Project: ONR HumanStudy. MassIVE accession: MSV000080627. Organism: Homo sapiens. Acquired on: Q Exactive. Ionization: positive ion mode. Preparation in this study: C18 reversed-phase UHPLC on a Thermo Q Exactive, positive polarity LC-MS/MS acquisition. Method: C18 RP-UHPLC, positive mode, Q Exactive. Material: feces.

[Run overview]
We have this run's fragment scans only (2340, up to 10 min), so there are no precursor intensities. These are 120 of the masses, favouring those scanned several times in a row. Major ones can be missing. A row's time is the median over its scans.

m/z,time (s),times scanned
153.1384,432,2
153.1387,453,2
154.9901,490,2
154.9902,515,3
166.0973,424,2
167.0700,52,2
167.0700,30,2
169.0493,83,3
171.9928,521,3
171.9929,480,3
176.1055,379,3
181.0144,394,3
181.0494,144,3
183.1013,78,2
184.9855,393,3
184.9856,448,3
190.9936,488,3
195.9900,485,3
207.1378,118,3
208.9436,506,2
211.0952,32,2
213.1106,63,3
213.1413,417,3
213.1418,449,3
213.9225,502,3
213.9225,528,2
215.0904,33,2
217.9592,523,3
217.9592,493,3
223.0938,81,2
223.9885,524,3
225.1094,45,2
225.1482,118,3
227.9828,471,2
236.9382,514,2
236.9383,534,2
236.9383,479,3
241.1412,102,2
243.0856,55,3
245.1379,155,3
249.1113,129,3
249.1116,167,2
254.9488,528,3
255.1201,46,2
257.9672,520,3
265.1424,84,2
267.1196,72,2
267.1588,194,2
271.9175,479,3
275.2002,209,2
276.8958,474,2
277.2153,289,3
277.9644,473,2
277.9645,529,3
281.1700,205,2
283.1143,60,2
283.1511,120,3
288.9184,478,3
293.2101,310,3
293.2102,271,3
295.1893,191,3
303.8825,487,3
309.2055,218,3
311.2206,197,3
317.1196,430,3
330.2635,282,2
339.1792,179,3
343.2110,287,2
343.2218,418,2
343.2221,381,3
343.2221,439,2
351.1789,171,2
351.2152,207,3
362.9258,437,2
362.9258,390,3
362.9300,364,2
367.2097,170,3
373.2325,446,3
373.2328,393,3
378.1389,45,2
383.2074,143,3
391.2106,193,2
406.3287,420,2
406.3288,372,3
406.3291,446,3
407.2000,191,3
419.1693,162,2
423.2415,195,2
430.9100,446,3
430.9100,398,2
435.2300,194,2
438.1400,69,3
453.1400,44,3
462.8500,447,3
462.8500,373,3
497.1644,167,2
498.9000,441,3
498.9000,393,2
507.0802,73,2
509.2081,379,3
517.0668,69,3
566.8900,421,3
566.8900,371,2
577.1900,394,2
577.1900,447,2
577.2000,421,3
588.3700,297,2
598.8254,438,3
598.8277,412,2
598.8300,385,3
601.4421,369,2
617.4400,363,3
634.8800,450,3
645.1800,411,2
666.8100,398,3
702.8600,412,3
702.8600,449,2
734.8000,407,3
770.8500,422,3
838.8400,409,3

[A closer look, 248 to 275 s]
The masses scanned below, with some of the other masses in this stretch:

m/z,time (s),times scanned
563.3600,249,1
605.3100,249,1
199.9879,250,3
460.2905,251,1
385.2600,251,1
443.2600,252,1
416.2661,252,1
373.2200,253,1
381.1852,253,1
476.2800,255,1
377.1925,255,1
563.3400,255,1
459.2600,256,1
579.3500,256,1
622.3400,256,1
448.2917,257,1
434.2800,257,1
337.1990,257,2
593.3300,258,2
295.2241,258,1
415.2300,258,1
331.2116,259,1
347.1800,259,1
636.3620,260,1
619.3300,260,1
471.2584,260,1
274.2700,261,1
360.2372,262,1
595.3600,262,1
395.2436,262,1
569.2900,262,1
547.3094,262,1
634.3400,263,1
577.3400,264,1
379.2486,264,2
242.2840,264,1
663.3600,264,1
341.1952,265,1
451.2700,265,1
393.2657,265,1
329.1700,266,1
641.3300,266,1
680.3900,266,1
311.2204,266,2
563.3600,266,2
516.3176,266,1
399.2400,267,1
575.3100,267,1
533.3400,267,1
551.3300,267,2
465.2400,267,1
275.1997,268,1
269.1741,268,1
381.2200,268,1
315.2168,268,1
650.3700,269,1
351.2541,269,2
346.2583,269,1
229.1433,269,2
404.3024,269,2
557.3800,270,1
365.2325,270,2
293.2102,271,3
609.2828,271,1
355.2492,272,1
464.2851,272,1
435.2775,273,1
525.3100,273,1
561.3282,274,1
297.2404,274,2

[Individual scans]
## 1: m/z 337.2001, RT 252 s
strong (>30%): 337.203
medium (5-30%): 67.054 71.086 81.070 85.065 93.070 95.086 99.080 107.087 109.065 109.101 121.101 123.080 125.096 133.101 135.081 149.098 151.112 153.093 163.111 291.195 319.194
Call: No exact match. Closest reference: FA 18:3;O2 ([M+H-H2O]+ 293.2111), shifted by +43.9898 (+CO2). (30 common, 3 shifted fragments) Ion formula C19H29O5+. The scaffold is a hypothesis.
Peak formulas, by exact mass: 337.203 = precursor | 163.111 = C11H15O+ (loss of C8H14O4) | 151.112 = C10H15O+ (loss of C9H14O4) | 133.101 = C10H13+ | 109.101 = C8H13+ | 109.065 = C7H9O+ | 107.087 = C8H11+ | 95.086 = C7H11+ | 93.070 = C7H9+ | 85.065 = C5H9O+ | 81.070 = C6H9+ | 67.054 = C5H7+

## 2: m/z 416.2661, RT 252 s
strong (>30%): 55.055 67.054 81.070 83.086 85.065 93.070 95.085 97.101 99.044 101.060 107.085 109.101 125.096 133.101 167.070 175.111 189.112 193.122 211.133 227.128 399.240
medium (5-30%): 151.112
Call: Mass differences fit NH3 to 399.240. Low-mass fragments fit 133.101 C10H13+, 109.101 C8H13+, 107.085 C8H11+, 97.101 C7H13+, 95.085 C7H11+, 93.070 C7H9+, 83.086 C6H11+, 81.070 C6H9+, 67.054 C5H7+, 55.055 C4H7+. Tentative formulas, best first: C21H38NO7+ 0.32. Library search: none.

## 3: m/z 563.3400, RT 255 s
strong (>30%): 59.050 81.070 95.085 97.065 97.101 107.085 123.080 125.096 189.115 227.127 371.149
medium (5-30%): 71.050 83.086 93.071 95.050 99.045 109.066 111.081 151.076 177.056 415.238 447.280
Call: Low-mass fragments fit 111.081 C7H11O+, 109.066 C7H9O+, 107.085 C8H11+, 97.101 C7H13+, 95.085 C7H11+, 93.071 C7H9+, 83.086 C6H11+, 81.070 C6H9+, 59.050 C3H7O+. No confident formula. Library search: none.

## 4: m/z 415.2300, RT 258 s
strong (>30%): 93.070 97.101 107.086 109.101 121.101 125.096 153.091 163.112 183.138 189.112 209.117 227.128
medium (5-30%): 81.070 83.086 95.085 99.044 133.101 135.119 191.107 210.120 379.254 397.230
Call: Mass differences fit HCl to 379.254. Low-mass fragments fit 133.101 C10H13+, 109.101 C8H13+, 107.086 C8H11+, 97.101 C7H13+, 95.085 C7H11+, 93.070 C7H9+, 83.086 C6H11+, 81.070 C6H9+. Tentative formulas, best first: C21H35O8+ 0.15. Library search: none.

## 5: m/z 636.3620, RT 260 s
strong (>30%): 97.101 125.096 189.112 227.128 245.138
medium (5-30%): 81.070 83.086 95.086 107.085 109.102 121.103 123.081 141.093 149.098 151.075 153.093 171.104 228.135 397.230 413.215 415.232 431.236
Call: Ion formula probably C30H54NO13+.
Peak formulas, by exact mass: 415.232 = C21H35O8+ | 413.215 = C21H33O8+ | 245.138 = C12H21O5+ | 227.128 = C12H19O4+ | 189.112 = C9H17O4+ | 151.075 = C9H11O2+ | 109.102 = C8H13+ | 107.085 = C8H11+ | 97.101 = C7H13+ | 95.086 = C7H11+ | 83.086 = C6H11+ | 81.070 = C6H9+

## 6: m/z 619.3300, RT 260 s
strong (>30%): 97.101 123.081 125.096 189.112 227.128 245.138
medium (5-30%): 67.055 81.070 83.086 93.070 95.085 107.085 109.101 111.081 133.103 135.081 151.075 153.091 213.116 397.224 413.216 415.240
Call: Ion formula probably C30H51O13+.
Peak formulas, by exact mass: 413.216 = C21H33O8+ | 397.224 = C21H33O7+ | 245.138 = C12H21O5+ | 227.128 = C12H19O4+ | 189.112 = C9H17O4+ | 153.091 = C9H13O2+ | 151.075 = C9H11O2+ | 111.081 = C7H11O+ | 109.101 = C8H13+ | 107.085 = C8H11+ | 97.101 = C7H13+ | 95.085 = C7H11+ | 93.070 = C7H9+ | 83.086 = C6H11+ | 81.070 = C6H9+ | 67.055 = C5H7+

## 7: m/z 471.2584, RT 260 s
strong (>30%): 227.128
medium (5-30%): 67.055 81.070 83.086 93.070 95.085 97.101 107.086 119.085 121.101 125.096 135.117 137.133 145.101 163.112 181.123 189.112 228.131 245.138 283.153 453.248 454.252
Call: Likely formula C24H38O9 ([M+H]+, ion C24H39O9+). Estimated probability 0.83.
Peak formulas, by exact mass: 453.248 = C24H37O8+ (loss of H2O) | 283.153 = C15H23O5+ (loss of C9H16O4) | 245.138 = C12H21O5+ | 227.128 = C12H19O4+ | 189.112 = C9H17O4+ | 181.123 = C11H17O2+ | 163.112 = C11H15O+ | 145.101 = C11H13+ | 137.133 = C10H17+ | 135.117 = C10H15+ | 119.085 = C9H11+ | 107.086 = C8H11+ | 97.101 = C7H13+ | 95.085 = C7H11+ | 93.070 = C7H9+ | 83.086 = C6H11+ | 81.070 = C6H9+ | 67.055 = C5H7+

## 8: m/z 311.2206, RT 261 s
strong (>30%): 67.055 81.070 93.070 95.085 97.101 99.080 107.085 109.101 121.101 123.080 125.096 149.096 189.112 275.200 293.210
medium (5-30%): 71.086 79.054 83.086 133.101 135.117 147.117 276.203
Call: The ion is C18H31O4+. Estimated probability 1.00. Likely class: Fatty Acyls.
Peak formulas, by exact mass: 293.210 = C18H29O3+ (loss of H2O) | 275.200 = C18H27O2+ (loss of 2 H2O) | 189.112 = C9H17O4+ (loss of C9H14) | 147.117 = C11H15+ (loss of C7H16O4) | 135.117 = C10H15+ (loss of C8H16O4) | 133.101 = C10H13+ (loss of C8H18O4) | 109.101 = C8H13+ | 107.085 = C8H11+ | 99.080 = C6H11O+ | 97.101 = C7H13+ | 95.085 = C7H11+ | 93.070 = C7H9+ | 83.086 = C6H11+ | 81.070 = C6H9+ | 79.054 = C6H7+ | 71.086 = C5H11+ | 67.055 = C5H7+

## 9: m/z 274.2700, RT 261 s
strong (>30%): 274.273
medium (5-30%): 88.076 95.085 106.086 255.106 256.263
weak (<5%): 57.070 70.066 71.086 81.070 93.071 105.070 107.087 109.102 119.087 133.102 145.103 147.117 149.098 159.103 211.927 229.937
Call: Low-mass fragments fit 71.086 C5H11+, 70.066 C4H8N+, 57.070 C4H9+. Often a marker: 70.066 (proline immonium); isomers are possible. No confident formula. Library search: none.

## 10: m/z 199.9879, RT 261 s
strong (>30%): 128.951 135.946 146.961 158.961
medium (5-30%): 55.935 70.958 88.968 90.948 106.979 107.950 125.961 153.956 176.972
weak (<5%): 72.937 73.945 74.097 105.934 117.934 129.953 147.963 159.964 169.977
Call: Likely inorganic or metal-containing ion. Estimated probability 0.80.

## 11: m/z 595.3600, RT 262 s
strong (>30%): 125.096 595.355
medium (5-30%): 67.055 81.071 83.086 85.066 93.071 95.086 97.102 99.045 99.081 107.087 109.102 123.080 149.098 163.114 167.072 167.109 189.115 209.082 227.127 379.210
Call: Low-mass fragments fit 109.102 C8H13+, 107.087 C8H11+, 99.081 C6H11O+, 99.045 C5H7O2+, 97.102 C7H13+, 95.086 C7H11+, 93.071 C7H9+, 85.066 C5H9O+, 83.086 C6H11+, 81.071 C6H9+, 67.055 C5H7+. No confident formula. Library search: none.

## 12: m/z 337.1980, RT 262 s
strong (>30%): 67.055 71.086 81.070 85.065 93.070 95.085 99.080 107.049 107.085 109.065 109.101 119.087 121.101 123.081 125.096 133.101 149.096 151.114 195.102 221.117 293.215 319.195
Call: The ion is C19H29O5+. A better scan would help confirm this. Estimated probability 0.91.
Peak formulas, by exact mass: 221.117 = C13H17O3+ (loss of C6H12O2) | 195.102 = C11H15O3+ (loss of C8H14O2) | 133.101 = C10H13+ | 109.101 = C8H13+ | 109.065 = C7H9O+ | 107.085 = C8H11+ | 107.049 = C7H7O+ | 99.080 = C6H11O+ | 95.085 = C7H11+ | 93.070 = C7H9+ | 85.065 = C5H9O+ | 81.070 = C6H9+ | 71.086 = C5H11+ | 67.055 = C5H7+

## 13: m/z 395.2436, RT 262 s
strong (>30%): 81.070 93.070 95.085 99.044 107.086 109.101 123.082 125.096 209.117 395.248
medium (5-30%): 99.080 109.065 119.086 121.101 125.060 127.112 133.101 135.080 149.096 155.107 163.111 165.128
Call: Low-mass fragments fit 133.101 C10H13+, 119.086 C9H11+, 109.101 C8H13+, 107.086 C8H11+, 95.085 C7H11+, 93.070 C7H9+, 81.070 C6H9+. Tentative formulas, best first: C22H35O6+ 0.37. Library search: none. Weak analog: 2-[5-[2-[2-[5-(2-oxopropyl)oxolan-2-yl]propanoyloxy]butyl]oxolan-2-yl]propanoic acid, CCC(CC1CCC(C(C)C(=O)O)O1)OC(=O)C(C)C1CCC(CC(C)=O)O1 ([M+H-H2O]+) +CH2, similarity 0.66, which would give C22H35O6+.

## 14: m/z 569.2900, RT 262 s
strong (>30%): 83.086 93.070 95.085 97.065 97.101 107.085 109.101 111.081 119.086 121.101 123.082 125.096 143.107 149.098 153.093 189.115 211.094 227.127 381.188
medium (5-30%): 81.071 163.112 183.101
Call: Ion formula probably C27H46NaO11+.
Peak formulas, by exact mass: 227.127 = C12H19O4+ | 211.094 = C9H16NaO4+ | 163.112 = C11H15O+ | 143.107 = C8H15O2+ | 119.086 = C9H11+ | 111.081 = C7H11O+ | 109.101 = C8H13+ | 107.085 = C8H11+ | 97.101 = C7H13+ | 97.065 = C6H9O+ | 95.085 = C7H11+ | 93.070 = C7H9+ | 83.086 = C6H11+ | 81.071 = C6H9+

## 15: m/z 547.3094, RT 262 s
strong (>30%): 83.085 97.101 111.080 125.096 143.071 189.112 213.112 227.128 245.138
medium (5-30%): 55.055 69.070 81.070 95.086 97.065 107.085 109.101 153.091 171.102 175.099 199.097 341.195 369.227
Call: Ion formula probably C27H47O11+.
Peak formulas, by exact mass: 369.227 = C20H33O6+ (loss of C7H14O5) | 341.195 = C18H29O6+ | 245.138 = C12H21O5+ | 227.128 = C12H19O4+ | 213.112 = C11H17O4+ | 199.097 = C10H15O4+ | 189.112 = C9H17O4+ | 171.102 = C9H15O3+ | 153.091 = C9H13O2+ | 143.071 = C7H11O3+ | 111.080 = C7H11O+ | 109.101 = C8H13+ | 107.085 = C8H11+ | 97.101 = C7H13+ | 97.065 = C6H9O+ | 95.086 = C7H11+ | 83.085 = C6H11+ | 81.070 = C6H9+ | 69.070 = C5H9+ | 55.055 = C4H7+

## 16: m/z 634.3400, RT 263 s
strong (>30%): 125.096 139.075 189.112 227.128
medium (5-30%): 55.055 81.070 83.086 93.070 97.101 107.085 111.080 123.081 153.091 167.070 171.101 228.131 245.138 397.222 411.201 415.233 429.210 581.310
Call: Ion formula probably C30H52NO13+. Estimated probability 0.69.
Peak formulas, by exact mass: 429.210 = C21H33O9+ | 415.233 = C21H35O8+ | 411.201 = C21H31O8+ | 397.222 = C21H33O7+ | 245.138 = C12H21O5+ | 227.128 = C12H19O4+ | 189.112 = C9H17O4+ | 171.101 = C9H15O3+ | 167.070 = C9H11O3+ | 153.091 = C9H13O2+ | 139.075 = C8H11O2+ | 111.080 = C7H11O+ | 107.085 = C8H11+ | 97.101 = C7H13+ | 93.070 = C7H9+ | 83.086 = C6H11+ | 81.070 = C6H9+ | 55.055 = C4H7+

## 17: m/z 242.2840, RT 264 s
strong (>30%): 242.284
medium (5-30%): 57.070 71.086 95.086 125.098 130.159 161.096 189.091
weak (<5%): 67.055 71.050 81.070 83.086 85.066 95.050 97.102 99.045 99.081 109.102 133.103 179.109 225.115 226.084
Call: Ion formula probably C16H36N+.

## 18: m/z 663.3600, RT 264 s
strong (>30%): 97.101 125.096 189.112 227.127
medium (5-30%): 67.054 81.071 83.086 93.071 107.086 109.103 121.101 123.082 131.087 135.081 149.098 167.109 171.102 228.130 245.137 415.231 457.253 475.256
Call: Likely formula C32H54O14 ([M+H]+, ion C32H55O14+). Estimated probability 0.88.
Peak formulas, by exact mass: 475.256 = C23H39O10+ (loss of C9H16O4) | 415.231 = C21H35O8+ | 245.137 = C12H21O5+ | 227.127 = C12H19O4+ | 189.112 = C9H17O4+ | 171.102 = C9H15O3+ | 131.087 = C10H11+ | 109.103 = C8H13+ | 107.086 = C8H11+ | 97.101 = C7H13+ | 93.071 = C7H9+ | 83.086 = C6H11+ | 81.071 = C6H9+ | 67.054 = C5H7+

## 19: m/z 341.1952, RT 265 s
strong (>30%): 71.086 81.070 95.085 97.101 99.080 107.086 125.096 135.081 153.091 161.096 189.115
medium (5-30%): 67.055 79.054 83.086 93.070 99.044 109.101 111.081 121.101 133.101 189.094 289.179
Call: Low-mass fragments fit 133.101 C10H13+, 109.101 C8H13+, 107.086 C8H11+, 97.101 C7H13+, 95.085 C7H11+, 93.070 C7H9+, 83.086 C6H11+, 81.070 C6H9+, 79.054 C6H7+, 71.086 C5H11+, 67.055 C5H7+. No confident formula. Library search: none.

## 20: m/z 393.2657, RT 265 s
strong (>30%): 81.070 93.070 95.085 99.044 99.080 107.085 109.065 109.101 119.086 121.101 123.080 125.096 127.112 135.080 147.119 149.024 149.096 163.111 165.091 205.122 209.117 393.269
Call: Ion formula probably C23H37O5+. Estimated probability 0.78.
Peak formulas, by exact mass: 209.117 = C12H17O3+ (loss of C11H20O2) | 205.122 = C13H17O2+ (loss of C10H20O3) | 165.091 = C10H13O2+ | 163.111 = C11H15O+ | 149.024 = C8H5O3+ | 127.112 = C8H15O+ | 119.086 = C9H11+ | 109.101 = C8H13+ | 109.065 = C7H9O+ | 107.085 = C8H11+ | 99.080 = C6H11O+ | 99.044 = C5H7O2+ | 95.085 = C7H11+ | 93.070 = C7H9+ | 81.070 = C6H9+

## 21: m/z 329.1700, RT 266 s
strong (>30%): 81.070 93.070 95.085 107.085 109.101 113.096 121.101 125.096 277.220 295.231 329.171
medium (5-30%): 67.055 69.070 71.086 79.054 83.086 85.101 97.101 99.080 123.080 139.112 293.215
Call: Ion formula probably C18H26NaO4+. Estimated probability 0.50.
Peak formulas, by exact mass: 329.171 = precursor | 139.112 = C9H15O+ (loss of C9H11NaO3) | 113.096 = C7H13O+ | 109.101 = C8H13+ | 107.085 = C8H11+ | 99.080 = C6H11O+ | 97.101 = C7H13+ | 95.085 = C7H11+ | 93.070 = C7H9+ | 85.101 = C6H13+ | 83.086 = C6H11+ | 81.070 = C6H9+ | 79.054 = C6H7+ | 71.086 = C5H11+ | 69.070 = C5H9+ | 67.055 = C5H7+

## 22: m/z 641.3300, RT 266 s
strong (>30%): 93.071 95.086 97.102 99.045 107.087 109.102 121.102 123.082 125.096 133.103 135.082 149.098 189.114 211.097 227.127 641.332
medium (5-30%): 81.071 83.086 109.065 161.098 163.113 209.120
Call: Low-mass fragments fit 109.102 C8H13+, 107.087 C8H11+, 99.045 C5H7O2+, 97.102 C7H13+, 95.086 C7H11+, 93.071 C7H9+, 83.086 C6H11+, 81.071 C6H9+. No confident formula. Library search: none.

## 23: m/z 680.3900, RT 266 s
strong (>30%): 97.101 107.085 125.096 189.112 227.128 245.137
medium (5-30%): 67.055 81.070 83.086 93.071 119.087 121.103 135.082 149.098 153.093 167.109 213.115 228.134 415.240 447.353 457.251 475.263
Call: Elutes with scan 18, and the two masses fit one molecule, C32H54O14, as [M+H]+ there and [M+NH4]+ here. So this ion is probably C32H58NO14+.
Peak formulas, by exact mass: 245.137 = C12H21O5+ | 227.128 = C12H19O4+ | 189.112 = C9H17O4+ | 119.087 = C9H11+ | 107.085 = C8H11+ | 97.101 = C7H13+ | 93.071 = C7H9+ | 83.086 = C6H11+ | 81.070 = C6H9+ | 67.055 = C5H7+

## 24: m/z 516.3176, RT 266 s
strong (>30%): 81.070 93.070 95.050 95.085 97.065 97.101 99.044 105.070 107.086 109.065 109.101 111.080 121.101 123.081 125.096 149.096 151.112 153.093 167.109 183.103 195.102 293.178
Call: Ion formula probably C26H46NO9+. Estimated probability 0.51.
Peak formulas, by exact mass: 195.102 = C11H15O3+ | 183.103 = C10H15O3+ | 151.112 = C10H15O+ | 111.080 = C7H11O+ | 109.101 = C8H13+ | 109.065 = C7H9O+ | 107.086 = C8H11+ | 105.070 = C8H9+ | 99.044 = C5H7O2+ | 97.101 = C7H13+ | 97.065 = C6H9O+ | 95.085 = C7H11+ | 95.050 = C6H7O+ | 93.070 = C7H9+ | 81.070 = C6H9+

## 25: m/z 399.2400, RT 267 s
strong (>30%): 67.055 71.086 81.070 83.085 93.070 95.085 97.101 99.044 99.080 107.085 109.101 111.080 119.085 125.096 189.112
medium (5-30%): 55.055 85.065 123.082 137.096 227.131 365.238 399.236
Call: Likely formula C21H34O7 ([M+H]+, ion C21H35O7+). A better scan would help confirm this. Estimated probability 0.75.
Peak formulas, by exact mass: 399.236 = precursor | 189.112 = C9H17O4+ | 137.096 = C9H13O+ | 119.085 = C9H11+ | 111.080 = C7H11O+ | 109.101 = C8H13+ | 107.085 = C8H11+ | 99.080 = C6H11O+ | 99.044 = C5H7O2+ | 97.101 = C7H13+ | 95.085 = C7H11+ | 93.070 = C7H9+ | 85.065 = C5H9O+ | 83.085 = C6H11+ | 81.070 = C6H9+ | 71.086 = C5H11+ | 67.055 = C5H7+ | 55.055 = C4H7+

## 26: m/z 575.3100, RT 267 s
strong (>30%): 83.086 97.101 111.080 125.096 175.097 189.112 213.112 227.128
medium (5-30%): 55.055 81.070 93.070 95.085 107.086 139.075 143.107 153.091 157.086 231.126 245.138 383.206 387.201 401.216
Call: Ion formula probably C28H47O12+.
Peak formulas, by exact mass: 401.216 = C20H33O8+ (loss of C8H14O4) | 387.201 = C19H31O8+ (loss of C9H16O4) | 383.206 = C20H31O7+ (loss of C8H16O5) | 245.138 = C12H21O5+ | 227.128 = C12H19O4+ | 213.112 = C11H17O4+ | 189.112 = C9H17O4+ | 175.097 = C8H15O4+ | 157.086 = C8H13O3+ | 153.091 = C9H13O2+ | 143.107 = C8H15O2+ | 139.075 = C8H11O2+ | 111.080 = C7H11O+ | 107.086 = C8H11+ | 97.101 = C7H13+ | 95.085 = C7H11+ | 93.070 = C7H9+ | 83.086 = C6H11+ | 81.070 = C6H9+ | 55.055 = C4H7+

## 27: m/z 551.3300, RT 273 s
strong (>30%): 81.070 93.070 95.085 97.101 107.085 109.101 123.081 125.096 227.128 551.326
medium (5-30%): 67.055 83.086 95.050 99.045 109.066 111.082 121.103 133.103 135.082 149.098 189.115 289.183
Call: Low-mass fragments fit 111.082 C7H11O+, 109.101 C8H13+, 109.066 C7H9O+, 107.085 C8H11+, 99.045 C5H7O2+, 97.101 C7H13+, 95.085 C7H11+, 93.070 C7H9+, 83.086 C6H11+, 81.070 C6H9+, 67.055 C5H7+. No confident formula. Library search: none.

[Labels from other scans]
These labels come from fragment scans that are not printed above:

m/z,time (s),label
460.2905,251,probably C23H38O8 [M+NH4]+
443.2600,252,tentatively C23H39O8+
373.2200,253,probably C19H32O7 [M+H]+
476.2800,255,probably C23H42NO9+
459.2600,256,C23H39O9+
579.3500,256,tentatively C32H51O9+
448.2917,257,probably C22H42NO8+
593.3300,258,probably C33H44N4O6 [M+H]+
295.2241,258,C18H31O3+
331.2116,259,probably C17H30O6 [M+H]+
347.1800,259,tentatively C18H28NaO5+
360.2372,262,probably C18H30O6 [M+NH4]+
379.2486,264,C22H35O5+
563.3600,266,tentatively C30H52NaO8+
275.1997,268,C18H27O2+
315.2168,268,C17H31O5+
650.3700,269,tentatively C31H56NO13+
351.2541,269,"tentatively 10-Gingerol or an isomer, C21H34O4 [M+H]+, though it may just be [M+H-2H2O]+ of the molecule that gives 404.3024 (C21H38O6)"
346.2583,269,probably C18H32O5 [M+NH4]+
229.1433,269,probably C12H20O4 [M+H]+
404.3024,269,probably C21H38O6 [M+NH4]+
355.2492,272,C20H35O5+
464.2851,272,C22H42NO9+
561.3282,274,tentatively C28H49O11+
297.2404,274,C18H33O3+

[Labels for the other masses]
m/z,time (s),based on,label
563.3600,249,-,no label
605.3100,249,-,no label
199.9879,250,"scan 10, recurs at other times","probably an inorganic or metal-containing ion (perhaps background, or a peak's tail)"
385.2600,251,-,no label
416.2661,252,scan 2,no label
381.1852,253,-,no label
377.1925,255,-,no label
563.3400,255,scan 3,no label
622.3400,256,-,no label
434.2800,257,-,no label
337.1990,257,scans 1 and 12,C19H29O5+
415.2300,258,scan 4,no label
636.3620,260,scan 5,tentatively C30H54NO13+
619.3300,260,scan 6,tentatively C30H51O13+
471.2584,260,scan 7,probably C24H38O9 [M+H]+
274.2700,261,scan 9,no label
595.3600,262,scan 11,no label
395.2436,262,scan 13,no label
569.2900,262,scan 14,tentatively C27H46NaO11+
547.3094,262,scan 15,tentatively C27H47O11+
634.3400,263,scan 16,tentatively C30H52NO13+
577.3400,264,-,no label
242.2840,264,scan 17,tentatively C16H36N+
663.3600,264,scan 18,probably C32H54O14 [M+H]+
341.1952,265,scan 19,no label
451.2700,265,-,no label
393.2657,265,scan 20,tentatively C23H37O5+
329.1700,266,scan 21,tentatively C18H26NaO4+
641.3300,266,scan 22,no label
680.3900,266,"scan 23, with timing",probably [M+NH4]+ of the molecule that gives 663.3600 (C32H54O14)
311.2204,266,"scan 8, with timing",probably [M+H-H2O]+ of the molecule that gives 346.2583 (C18H32O5)
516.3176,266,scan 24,tentatively C26H46NO9+
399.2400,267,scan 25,probably C21H34O7 [M+H]+
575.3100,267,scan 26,tentatively C28H47O12+
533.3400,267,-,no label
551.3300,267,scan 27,no label
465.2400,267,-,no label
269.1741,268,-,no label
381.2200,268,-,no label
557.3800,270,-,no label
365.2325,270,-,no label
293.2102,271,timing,probably [M+H-2H2O]+ of the molecule that gives 346.2583 (C18H32O5)
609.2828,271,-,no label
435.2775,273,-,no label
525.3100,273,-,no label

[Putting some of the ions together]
- At 264 s, 2 masses probably come from one molecule, C32H54O14: 663.3600 [M+H]+ and 680.3900 [M+NH4]+.
- At 269 s, 3 masses probably come from one molecule, C18H32O5: 346.2583 [M+NH4]+, 311.2204 [M+H-H2O]+ and 293.2102 [M+H-2H2O]+.